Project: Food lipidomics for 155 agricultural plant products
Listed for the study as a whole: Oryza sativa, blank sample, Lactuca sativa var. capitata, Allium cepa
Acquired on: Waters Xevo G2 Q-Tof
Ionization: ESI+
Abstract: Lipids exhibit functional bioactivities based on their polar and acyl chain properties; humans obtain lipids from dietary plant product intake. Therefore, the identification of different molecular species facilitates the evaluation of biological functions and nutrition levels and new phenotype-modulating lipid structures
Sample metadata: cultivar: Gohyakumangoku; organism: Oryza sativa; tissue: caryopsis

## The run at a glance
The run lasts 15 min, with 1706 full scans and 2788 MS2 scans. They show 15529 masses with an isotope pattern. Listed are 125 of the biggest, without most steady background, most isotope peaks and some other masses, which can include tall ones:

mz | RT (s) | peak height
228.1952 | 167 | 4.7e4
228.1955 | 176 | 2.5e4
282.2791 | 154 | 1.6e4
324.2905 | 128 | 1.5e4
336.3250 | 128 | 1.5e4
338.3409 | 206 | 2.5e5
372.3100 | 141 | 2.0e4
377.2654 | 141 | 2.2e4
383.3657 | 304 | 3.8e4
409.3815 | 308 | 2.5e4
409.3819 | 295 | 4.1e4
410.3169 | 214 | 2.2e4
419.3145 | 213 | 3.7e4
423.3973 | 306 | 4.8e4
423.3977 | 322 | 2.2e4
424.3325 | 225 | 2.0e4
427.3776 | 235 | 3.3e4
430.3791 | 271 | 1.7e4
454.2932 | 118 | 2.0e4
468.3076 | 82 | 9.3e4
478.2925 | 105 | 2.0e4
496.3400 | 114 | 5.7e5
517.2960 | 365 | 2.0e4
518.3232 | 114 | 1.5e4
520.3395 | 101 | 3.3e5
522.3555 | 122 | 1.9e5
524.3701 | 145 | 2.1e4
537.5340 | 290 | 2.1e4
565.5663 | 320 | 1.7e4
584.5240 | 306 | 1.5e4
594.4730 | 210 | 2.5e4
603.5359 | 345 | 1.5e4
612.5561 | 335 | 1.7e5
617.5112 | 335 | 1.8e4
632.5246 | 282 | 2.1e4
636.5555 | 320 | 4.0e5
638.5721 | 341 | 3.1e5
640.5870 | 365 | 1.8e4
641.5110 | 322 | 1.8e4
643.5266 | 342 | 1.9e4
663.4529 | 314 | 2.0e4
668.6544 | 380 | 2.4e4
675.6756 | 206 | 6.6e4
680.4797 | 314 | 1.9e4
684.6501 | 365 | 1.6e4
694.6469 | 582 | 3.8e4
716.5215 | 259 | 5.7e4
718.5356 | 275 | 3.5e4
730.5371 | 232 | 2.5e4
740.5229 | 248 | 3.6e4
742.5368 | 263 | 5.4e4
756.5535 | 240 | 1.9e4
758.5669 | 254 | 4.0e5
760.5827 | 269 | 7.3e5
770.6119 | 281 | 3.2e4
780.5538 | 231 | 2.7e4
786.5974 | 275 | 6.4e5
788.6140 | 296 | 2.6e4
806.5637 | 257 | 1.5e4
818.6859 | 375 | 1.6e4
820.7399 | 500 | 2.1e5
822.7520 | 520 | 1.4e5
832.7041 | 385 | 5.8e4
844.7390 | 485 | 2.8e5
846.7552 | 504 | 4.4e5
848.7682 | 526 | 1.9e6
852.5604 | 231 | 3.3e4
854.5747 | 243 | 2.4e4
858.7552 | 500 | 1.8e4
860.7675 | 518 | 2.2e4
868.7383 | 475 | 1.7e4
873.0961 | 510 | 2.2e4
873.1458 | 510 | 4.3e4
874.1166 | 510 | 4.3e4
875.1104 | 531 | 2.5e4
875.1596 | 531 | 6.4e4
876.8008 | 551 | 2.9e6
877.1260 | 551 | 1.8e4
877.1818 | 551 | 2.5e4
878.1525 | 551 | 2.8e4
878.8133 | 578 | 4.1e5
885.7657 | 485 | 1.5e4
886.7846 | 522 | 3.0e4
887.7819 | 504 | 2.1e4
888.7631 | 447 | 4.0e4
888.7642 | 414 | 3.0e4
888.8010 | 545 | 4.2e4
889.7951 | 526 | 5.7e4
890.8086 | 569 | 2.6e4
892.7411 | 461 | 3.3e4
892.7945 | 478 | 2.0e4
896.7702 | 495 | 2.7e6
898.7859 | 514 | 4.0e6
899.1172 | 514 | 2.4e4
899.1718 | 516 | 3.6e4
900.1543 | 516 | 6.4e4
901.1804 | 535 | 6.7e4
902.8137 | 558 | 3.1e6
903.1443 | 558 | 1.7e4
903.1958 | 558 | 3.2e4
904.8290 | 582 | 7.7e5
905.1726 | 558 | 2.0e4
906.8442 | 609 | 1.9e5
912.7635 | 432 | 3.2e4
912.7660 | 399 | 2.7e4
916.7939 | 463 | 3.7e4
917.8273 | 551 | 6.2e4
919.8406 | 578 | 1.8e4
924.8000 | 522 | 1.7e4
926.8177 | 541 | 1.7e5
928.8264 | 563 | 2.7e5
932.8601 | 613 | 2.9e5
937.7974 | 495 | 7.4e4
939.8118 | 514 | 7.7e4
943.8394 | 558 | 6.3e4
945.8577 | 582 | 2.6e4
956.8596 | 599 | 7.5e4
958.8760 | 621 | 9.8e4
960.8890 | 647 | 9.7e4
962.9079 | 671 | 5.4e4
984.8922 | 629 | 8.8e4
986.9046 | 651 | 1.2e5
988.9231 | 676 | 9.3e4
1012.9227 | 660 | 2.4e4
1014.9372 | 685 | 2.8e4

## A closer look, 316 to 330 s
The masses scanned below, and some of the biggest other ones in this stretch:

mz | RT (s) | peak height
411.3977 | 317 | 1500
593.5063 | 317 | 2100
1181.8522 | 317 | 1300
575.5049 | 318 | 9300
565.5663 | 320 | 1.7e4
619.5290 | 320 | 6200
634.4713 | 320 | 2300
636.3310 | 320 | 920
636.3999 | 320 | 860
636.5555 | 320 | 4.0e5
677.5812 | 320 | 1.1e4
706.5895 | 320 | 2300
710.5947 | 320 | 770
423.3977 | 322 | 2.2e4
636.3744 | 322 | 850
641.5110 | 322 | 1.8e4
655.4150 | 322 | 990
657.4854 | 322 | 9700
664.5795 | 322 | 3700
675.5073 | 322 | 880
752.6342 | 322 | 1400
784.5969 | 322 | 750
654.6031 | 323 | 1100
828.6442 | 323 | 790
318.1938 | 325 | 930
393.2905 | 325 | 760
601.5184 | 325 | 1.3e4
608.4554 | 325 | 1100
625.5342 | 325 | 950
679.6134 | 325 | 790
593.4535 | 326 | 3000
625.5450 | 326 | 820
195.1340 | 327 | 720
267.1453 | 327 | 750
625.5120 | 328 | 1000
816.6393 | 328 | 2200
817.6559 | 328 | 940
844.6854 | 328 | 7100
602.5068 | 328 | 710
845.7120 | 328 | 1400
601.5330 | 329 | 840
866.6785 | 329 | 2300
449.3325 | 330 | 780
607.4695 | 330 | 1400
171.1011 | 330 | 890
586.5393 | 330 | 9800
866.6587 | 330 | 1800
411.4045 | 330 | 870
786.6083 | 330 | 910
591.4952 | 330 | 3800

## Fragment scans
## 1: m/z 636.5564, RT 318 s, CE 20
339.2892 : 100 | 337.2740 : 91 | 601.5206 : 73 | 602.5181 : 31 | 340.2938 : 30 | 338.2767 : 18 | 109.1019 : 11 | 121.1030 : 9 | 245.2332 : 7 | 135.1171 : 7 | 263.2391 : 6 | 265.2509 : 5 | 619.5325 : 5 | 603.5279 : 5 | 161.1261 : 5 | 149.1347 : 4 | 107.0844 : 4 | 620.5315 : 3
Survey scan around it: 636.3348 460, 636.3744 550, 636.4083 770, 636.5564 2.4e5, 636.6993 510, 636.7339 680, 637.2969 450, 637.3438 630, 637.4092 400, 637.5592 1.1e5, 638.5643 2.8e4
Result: Ion formula C39H74NO5+; adduct and structure open. Confidence 1.00. Class: Glycerolipids.
Peak assignments:
619.5325 C39H71O5+ (NH3 lost)
602.5181 C38H68NO4+
601.5206 C39H69O4+ (H2O + NH3 lost)
339.2892 C21H39O3+
337.2740 C21H37O3+
265.2509 C18H33O+
263.2391 C18H31O+
135.1171 C10H15+
109.1019 C8H13+

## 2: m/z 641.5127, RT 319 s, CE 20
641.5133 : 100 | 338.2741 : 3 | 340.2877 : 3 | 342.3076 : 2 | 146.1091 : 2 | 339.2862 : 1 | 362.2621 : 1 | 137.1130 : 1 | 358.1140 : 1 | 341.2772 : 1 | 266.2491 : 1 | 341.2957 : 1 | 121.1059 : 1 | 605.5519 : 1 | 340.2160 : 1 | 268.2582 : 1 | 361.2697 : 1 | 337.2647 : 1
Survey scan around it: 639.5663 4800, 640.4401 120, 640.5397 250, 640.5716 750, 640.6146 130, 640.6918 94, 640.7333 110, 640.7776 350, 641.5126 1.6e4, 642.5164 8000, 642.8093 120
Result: Comes out with scan 1, and the two masses fit one molecule, C39H70O5, as [M+NH4]+ there and [M+Na]+ here. The ion is then C39H70NaO5+.

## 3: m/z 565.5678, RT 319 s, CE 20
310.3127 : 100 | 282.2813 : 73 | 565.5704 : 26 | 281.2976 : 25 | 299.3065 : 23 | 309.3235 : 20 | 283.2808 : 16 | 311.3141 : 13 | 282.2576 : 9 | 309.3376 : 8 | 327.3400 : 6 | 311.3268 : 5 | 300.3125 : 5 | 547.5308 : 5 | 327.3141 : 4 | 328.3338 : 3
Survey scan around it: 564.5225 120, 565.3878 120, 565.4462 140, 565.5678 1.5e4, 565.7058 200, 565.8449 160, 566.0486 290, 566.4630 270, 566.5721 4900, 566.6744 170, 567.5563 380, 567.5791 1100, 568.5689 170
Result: Likely N-[2-(hexadecanoylamino)ethyl]octadecanamide, CCCCCCCCCCCCCCCCCC(=O)NCCNC(=O)CCCCCCCCCCCCCCC or a close isomer (C36H72N2O2, [M+H]+). Confidence 0.73. Class: Fatty Acyls.
Peak assignments:
565.5704 C36H73N2O2+ (precursor)
310.3127 C20H40NO+
299.3065 C18H39N2O+
282.2813 C18H36NO+

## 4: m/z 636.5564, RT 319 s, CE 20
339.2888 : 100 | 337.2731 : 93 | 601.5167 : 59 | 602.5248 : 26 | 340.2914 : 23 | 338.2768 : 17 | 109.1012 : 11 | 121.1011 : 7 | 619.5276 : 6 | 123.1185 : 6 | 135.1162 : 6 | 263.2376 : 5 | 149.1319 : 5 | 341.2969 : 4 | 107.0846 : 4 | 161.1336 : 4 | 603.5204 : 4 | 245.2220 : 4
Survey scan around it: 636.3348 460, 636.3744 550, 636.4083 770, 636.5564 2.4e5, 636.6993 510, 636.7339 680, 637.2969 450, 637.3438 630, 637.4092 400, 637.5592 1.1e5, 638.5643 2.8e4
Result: diacylglycerol; DG 18:1_18:2; C39H70O5; [M+NH4]+.
Peak assignments:
619.5276 C39H71O5+ (NH3 lost)
601.5167 C39H69O4+ (H2O + NH3 lost)
339.2888 C21H39O3+
337.2731 C21H37O3+
263.2376 C18H31O+
161.1336 C12H17+
149.1319 C11H17+
135.1162 C10H15+
121.1011 C9H13+
109.1012 C8H13+
107.0846 C8H11+

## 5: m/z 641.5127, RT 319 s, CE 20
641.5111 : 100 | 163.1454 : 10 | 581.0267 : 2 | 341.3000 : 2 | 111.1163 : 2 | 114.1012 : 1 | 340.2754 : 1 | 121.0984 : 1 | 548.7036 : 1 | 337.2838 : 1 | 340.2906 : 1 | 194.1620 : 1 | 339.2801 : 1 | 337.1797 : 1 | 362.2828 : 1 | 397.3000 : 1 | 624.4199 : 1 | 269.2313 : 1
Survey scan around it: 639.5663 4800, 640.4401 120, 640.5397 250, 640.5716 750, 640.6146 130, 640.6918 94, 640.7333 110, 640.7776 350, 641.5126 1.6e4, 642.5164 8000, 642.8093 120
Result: Comes out with scan 4, and the two masses fit one molecule, C39H70O5, as [M+NH4]+ there and [M+Na]+ here. The ion is then C39H70NaO5+.
Peak assignments:
641.5111 C39H70NaO5+ (precursor)
111.1163 C8H15+

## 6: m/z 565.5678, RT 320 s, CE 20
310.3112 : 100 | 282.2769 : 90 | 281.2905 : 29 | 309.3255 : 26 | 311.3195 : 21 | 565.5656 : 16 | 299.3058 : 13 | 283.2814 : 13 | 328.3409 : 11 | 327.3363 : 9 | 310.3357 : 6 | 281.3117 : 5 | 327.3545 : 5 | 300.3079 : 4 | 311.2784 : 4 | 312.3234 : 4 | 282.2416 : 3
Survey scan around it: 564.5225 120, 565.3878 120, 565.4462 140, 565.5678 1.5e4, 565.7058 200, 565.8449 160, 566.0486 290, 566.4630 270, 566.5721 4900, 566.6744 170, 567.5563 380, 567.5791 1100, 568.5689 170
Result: Likely N-[2-(hexadecanoylamino)ethyl]octadecanamide, CCCCCCCCCCCCCCCCCC(=O)NCCNC(=O)CCCCCCCCCCCCCCC or a close isomer (C36H72N2O2, [M+H]+). Confidence 0.72.
Peak assignments:
565.5656 C36H73N2O2+ (precursor)
327.3363 C20H43N2O+
310.3112 C20H40NO+
309.3255 C20H41N2+
299.3058 C18H39N2O+
282.2769 C18H36NO+

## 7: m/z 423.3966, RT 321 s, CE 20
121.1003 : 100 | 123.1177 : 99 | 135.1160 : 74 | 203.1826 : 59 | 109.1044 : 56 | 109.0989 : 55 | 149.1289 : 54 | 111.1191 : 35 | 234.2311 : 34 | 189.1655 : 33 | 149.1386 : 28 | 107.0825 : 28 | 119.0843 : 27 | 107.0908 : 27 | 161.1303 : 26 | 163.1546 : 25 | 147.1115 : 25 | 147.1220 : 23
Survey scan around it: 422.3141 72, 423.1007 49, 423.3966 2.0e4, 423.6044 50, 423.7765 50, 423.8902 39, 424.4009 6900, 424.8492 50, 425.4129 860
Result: Tentative composition C31H51+. Much of the strong signal is not assigned to this ion.

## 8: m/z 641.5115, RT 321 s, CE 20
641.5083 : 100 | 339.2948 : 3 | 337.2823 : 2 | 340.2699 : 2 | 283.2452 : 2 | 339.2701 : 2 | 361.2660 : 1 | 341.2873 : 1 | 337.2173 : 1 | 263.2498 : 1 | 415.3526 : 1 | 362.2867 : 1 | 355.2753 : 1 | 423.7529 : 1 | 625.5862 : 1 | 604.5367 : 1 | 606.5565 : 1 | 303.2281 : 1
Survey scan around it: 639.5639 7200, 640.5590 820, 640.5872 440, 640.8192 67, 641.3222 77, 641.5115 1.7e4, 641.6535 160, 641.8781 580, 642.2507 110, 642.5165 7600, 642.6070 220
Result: Appears at about the same time as scan 4, and together they fit one molecule, C39H70O5, as [M+NH4]+ there and [M+Na]+ here. That would make the ion C39H70NaO5+.

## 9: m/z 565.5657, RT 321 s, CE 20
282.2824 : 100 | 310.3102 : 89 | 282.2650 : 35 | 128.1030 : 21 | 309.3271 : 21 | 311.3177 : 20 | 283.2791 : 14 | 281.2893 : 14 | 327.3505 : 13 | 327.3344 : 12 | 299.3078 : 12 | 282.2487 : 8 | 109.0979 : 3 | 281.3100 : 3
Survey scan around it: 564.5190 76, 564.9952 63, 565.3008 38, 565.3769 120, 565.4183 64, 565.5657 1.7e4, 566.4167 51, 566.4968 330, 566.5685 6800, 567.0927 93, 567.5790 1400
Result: Ion formula C36H73N2O2+; adduct and structure open. A better scan would help confirm this. Confidence 0.98.
Peak assignments:
327.3344 C20H43N2O+
310.3102 C20H40NO+
309.3271 C20H41N2+
299.3078 C18H39N2O+

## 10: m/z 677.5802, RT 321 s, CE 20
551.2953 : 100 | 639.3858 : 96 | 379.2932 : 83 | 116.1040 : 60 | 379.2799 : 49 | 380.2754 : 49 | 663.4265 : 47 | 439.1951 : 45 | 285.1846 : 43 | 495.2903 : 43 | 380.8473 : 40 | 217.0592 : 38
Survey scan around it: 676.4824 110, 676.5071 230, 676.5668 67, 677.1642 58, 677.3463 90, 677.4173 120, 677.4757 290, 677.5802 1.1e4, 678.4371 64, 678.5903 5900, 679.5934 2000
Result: Ion formula C41H77N2O5+; adduct and structure open. Another ion of the same compound would help confirm this. Much of the strong signal is not assigned to this ion.

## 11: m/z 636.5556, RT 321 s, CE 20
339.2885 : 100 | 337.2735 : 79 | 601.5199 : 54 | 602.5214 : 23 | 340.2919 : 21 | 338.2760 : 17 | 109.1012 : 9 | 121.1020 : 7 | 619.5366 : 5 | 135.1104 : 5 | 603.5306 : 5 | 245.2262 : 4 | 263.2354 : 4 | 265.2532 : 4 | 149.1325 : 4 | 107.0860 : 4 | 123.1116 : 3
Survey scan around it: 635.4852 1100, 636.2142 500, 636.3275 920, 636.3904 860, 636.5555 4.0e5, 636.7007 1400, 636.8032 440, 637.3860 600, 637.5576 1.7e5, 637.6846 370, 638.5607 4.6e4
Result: Lipid: DG 18:1_18:2 (C39H70O5, [M+NH4]+).
Peak assignments:
601.5199 C39H69O4+ (H2O + NH3 lost)
339.2885 C21H39O3+
337.2735 C21H37O3+
245.2262 C18H29+
121.1020 C9H13+
109.1012 C8H13+

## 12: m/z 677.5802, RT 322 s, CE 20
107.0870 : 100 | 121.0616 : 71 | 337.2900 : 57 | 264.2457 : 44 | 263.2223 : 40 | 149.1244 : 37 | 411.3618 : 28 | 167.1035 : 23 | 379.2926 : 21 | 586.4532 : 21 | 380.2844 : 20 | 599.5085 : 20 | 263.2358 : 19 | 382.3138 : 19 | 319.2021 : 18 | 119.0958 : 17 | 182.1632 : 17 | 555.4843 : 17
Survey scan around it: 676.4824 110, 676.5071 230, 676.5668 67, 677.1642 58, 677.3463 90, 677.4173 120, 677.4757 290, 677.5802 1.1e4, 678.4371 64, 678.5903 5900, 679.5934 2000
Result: Ion formula C41H77N2O5+; adduct and structure open. Another ion of the same compound would help confirm this. Confidence 0.93.
Peak assignments:
599.5085 C39H67O4+
379.2926 C22H39N2O3+
337.2900 C25H37+
319.2021 C18H27N2O3+
263.2358 C18H31O+
263.2223 C14H31O4+
167.1035 C5H15N2O4+
121.0616 C3H9N2O3+

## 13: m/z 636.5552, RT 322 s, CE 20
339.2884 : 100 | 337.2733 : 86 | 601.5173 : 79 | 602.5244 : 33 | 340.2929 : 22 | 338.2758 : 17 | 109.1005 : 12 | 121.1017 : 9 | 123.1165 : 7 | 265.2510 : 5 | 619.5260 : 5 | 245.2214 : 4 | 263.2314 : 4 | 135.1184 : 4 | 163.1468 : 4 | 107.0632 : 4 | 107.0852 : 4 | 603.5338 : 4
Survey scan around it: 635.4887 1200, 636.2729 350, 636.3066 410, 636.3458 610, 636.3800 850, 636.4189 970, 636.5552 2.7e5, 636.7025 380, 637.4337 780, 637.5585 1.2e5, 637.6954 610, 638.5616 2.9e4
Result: Fragments are those of a diacylglycerol. Mass fits DG 18:1_18:2, C39H70O5, as [M+NH4]+.
Peak assignments:
619.5260 C39H71O5+ (NH3 lost)
601.5173 C39H69O4+ (H2O + NH3 lost)
339.2884 C21H39O3+
337.2733 C21H37O3+
265.2510 C18H33O+
163.1468 C12H19+
123.1165 C9H15+
121.1017 C9H13+
109.1005 C8H13+

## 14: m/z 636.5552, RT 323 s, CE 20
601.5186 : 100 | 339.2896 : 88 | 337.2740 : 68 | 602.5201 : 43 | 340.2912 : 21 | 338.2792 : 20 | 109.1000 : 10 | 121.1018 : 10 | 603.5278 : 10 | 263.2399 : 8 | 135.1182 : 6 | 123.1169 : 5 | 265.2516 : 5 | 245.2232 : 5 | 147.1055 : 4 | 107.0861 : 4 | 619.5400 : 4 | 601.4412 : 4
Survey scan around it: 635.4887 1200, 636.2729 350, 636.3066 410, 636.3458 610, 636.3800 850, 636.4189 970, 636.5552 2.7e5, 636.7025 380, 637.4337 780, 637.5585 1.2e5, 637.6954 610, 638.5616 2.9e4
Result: DG 18:1_18:2, C39H70O5, [M+NH4]+; diacylglycerol by its class-specific fragments.
Peak assignments:
601.5186 C39H69O4+ (H2O + NH3 lost)
339.2896 C21H39O3+
337.2740 C21H37O3+
265.2516 C18H33O+
135.1182 C10H15+
123.1169 C9H15+
121.1018 C9H13+
109.1000 C8H13+
107.0861 C8H11+

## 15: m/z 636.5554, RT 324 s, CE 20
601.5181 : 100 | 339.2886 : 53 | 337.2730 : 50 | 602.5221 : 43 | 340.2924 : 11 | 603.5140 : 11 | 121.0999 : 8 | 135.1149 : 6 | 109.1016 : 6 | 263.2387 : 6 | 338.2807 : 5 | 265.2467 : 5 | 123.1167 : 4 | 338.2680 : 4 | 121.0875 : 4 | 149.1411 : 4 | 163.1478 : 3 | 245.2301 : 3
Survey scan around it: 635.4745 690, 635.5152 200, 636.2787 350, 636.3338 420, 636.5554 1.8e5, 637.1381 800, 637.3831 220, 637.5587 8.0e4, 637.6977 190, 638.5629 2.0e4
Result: The fragments point to diacylglycerol: DG 18:1_18:2, C39H70O5, [M+NH4]+.
Peak assignments:
601.5181 C39H69O4+ (H2O + NH3 lost)
339.2886 C21H39O3+
337.2730 C21H37O3+
263.2387 C18H31O+
123.1167 C9H15+
121.0999 C9H13+
109.1016 C8H13+

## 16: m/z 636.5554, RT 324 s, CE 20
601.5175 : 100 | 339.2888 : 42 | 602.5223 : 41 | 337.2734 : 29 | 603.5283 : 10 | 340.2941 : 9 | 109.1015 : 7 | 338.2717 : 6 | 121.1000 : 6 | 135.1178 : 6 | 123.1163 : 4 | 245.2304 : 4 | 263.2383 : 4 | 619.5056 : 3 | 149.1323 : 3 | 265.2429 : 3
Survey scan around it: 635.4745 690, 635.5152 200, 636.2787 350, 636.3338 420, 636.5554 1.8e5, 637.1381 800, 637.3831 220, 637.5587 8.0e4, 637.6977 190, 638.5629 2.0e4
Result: Fragments are those of a diacylglycerol. Mass fits DG 18:1_18:2, C39H70O5, as [M+NH4]+.
Peak assignments:
601.5175 C39H69O4+ (H2O + NH3 lost)
339.2888 C21H39O3+
338.2717 C20H36NO3+
337.2734 C21H37O3+
135.1178 C10H15+
123.1163 C9H15+
121.1000 C9H13+
109.1015 C8H13+

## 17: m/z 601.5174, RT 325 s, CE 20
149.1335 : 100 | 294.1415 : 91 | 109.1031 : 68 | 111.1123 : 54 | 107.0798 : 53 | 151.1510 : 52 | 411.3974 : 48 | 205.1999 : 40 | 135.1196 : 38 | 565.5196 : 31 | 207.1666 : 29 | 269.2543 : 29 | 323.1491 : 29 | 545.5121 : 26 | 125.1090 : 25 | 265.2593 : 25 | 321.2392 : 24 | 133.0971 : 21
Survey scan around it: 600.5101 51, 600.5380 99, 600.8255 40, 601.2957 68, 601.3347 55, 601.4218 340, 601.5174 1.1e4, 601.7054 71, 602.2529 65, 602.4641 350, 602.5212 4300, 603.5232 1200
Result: Tentative composition C39H69O4+. A better scan would help confirm this.

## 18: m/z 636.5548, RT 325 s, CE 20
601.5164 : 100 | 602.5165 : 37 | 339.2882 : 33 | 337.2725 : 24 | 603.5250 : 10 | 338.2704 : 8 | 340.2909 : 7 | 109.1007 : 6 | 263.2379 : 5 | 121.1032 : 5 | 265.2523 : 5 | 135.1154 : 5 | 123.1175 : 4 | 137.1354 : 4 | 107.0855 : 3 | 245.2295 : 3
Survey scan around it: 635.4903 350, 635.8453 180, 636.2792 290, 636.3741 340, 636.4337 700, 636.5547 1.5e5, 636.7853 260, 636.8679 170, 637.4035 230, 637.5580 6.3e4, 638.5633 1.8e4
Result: Ion formula C39H74NO5+; adduct and structure open. Confidence 1.00. Class: Glycerolipids.
Peak assignments:
602.5165 C38H68NO4+
601.5164 C39H69O4+ (H2O + NH3 lost)
339.2882 C21H39O3+
338.2704 C20H36NO3+
337.2725 C21H37O3+
265.2523 C18H33O+
263.2379 C18H31O+
123.1175 C9H15+
109.1007 C8H13+

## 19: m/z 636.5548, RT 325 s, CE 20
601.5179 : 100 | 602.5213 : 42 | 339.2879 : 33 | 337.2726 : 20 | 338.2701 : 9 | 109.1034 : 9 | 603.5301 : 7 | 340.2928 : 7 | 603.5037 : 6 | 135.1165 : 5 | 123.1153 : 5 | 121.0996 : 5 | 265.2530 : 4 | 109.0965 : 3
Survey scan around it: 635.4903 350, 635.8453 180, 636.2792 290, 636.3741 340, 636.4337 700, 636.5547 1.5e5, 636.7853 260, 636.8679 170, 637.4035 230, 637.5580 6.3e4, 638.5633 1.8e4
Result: Level 3: DG 18:1_18:2 | C39H70O5 | [M+NH4]+.
Peak assignments:
601.5179 C39H69O4+ (H2O + NH3 lost)
339.2879 C21H39O3+
338.2701 C20H36NO3+
337.2726 C21H37O3+
135.1165 C10H15+

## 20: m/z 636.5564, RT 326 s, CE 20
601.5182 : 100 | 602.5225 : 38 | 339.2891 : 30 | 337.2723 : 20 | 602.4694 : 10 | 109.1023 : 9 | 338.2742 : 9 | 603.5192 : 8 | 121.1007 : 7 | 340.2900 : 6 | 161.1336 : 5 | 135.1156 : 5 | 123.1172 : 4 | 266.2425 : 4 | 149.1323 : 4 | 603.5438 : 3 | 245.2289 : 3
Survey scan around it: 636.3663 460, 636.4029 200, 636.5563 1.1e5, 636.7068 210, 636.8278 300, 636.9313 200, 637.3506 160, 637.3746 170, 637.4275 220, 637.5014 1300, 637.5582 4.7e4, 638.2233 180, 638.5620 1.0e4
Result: The fragments point to diacylglycerol: DG 18:1_18:2, C39H70O5, [M+NH4]+.
Peak assignments:
601.5182 C39H69O4+ (H2O + NH3 lost)
339.2891 C21H39O3+
337.2723 C21H37O3+
161.1336 C12H17+
135.1156 C10H15+
123.1172 C9H15+
121.1007 C9H13+
109.1023 C8H13+

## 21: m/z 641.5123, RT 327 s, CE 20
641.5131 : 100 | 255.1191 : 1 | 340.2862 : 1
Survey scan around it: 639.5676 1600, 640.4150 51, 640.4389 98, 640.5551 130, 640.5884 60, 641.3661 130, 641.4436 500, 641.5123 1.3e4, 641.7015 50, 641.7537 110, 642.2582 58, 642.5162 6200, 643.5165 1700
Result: Appears at about the same time as scan 4, and together they fit one molecule, C39H70O5, as [M+NH4]+ there and [M+Na]+ here. The ion is then C39H70NaO5+.
Peak assignments:
641.5131 C39H70NaO5+ (precursor)
255.1191 C11H20NaO5+

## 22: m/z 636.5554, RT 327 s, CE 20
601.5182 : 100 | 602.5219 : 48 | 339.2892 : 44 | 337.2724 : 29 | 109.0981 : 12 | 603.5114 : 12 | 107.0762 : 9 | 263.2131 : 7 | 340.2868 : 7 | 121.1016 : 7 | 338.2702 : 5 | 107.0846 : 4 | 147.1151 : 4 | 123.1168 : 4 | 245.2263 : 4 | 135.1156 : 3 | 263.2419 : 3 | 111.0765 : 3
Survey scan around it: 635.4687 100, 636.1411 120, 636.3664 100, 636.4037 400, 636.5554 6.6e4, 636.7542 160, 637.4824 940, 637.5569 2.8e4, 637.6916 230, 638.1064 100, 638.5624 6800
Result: Lipid: DG 18:1_18:2 (C39H70O5, [M+NH4]+).
Peak assignments:
601.5182 C39H69O4+ (H2O + NH3 lost)
340.2868 C20H38NO3+
339.2892 C21H39O3+
338.2702 C20H36NO3+
337.2724 C21H37O3+
121.1016 C9H13+
107.0846 C8H11+

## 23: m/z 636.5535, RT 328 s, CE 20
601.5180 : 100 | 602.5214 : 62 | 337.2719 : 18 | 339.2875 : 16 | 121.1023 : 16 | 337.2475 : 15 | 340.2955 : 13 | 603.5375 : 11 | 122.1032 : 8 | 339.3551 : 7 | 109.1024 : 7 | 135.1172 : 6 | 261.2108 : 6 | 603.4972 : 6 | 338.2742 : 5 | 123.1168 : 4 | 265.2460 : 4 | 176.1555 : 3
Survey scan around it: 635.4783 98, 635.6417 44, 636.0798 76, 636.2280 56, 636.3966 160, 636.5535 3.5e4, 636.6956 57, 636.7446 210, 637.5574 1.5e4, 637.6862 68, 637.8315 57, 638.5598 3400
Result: Ion C39H74NO5+, likely [M+NH4]+ of C39H70O5; structure open. Confidence 0.95. Class: Glycerolipids.
Peak assignments:
601.5180 C39H69O4+ (H2O + NH3 lost)
339.2875 C21H39O3+
337.2719 C21H37O3+
135.1172 C10H15+
123.1168 C9H15+
121.1023 C9H13+
109.1024 C8H13+

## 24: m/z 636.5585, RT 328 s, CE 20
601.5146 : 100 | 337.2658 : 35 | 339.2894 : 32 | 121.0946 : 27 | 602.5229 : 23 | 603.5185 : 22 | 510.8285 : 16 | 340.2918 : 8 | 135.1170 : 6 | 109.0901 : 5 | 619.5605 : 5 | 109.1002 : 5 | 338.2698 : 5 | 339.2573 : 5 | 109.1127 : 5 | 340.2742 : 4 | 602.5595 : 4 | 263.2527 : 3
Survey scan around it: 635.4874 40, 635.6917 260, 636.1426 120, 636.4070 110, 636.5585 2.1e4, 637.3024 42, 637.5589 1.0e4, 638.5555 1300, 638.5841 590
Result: Ion formula C39H74NO5+; adduct and structure open. Confidence 1.00. Class: Glycerolipids.
Peak assignments:
601.5146 C39H69O4+ (H2O + NH3 lost)
339.2894 C21H39O3+
135.1170 C10H15+
109.1002 C8H13+

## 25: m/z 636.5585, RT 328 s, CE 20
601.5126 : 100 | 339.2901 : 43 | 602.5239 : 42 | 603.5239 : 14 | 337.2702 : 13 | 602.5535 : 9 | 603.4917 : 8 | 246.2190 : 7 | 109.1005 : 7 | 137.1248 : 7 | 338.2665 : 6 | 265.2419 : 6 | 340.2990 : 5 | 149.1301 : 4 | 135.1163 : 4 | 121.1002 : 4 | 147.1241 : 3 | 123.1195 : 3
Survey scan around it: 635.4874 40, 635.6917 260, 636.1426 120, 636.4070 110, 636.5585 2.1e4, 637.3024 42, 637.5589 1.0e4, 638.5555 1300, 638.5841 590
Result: diacylglycerol; DG 18:1_18:2; C39H70O5; [M+NH4]+. Chain lengths come from the fragments; sn-positions and double-bond positions are open.
Peak assignments:
340.2990 C24H38N+
339.2901 C21H39O3+
338.2665 C20H36NO3+
135.1163 C10H15+
109.1005 C8H13+

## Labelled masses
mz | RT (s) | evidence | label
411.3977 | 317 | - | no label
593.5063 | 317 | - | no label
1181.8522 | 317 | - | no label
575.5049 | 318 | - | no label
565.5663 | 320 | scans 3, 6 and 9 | likely N-[2-(hexadecanoylamino)ethyl]octadecanamide or an isomer, C36H72N2O2 [M+H]+, usually a lab contaminant
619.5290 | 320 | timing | probably [M+H]+ of the molecule that gives 636.5555 (DG 18:1_18:2)
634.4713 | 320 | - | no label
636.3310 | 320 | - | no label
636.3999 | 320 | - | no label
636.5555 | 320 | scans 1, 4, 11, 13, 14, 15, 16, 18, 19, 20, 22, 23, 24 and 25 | DG 18:1_18:2, C39H70O5 [M+NH4]+
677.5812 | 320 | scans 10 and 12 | probably C41H77N2O5+ (the spectrum may be mixed)
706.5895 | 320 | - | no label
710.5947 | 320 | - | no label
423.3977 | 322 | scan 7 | tentatively C31H51+ (the spectrum may be mixed)
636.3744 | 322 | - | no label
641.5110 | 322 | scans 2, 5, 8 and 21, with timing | probably [M+Na]+ of the molecule that gives 636.5555 (DG 18:1_18:2)
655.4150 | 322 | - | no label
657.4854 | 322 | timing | probably [M+K]+ of the molecule that gives 636.5555 (DG 18:1_18:2)
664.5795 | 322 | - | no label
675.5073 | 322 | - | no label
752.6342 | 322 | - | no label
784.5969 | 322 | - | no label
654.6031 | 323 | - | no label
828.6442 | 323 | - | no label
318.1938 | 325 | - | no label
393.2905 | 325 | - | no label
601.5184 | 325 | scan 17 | tentatively C39H69O4+
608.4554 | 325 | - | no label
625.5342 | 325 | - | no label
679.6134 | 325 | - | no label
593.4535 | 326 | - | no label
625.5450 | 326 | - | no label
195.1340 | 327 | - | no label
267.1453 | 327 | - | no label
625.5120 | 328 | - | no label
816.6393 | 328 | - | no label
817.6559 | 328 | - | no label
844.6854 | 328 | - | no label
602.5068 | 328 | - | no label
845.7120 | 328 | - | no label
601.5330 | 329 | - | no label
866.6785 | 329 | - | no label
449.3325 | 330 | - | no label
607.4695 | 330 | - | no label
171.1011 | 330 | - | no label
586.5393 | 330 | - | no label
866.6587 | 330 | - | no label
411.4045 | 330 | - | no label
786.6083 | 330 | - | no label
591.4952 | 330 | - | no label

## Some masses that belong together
- At 320 s, 4 masses probably come from one molecule, DG 18:1_18:2 (C39H70O5): 636.5555 [M+NH4]+, 619.5290 [M+H]+, 641.5110 [M+Na]+ and 657.4854 [M+K]+.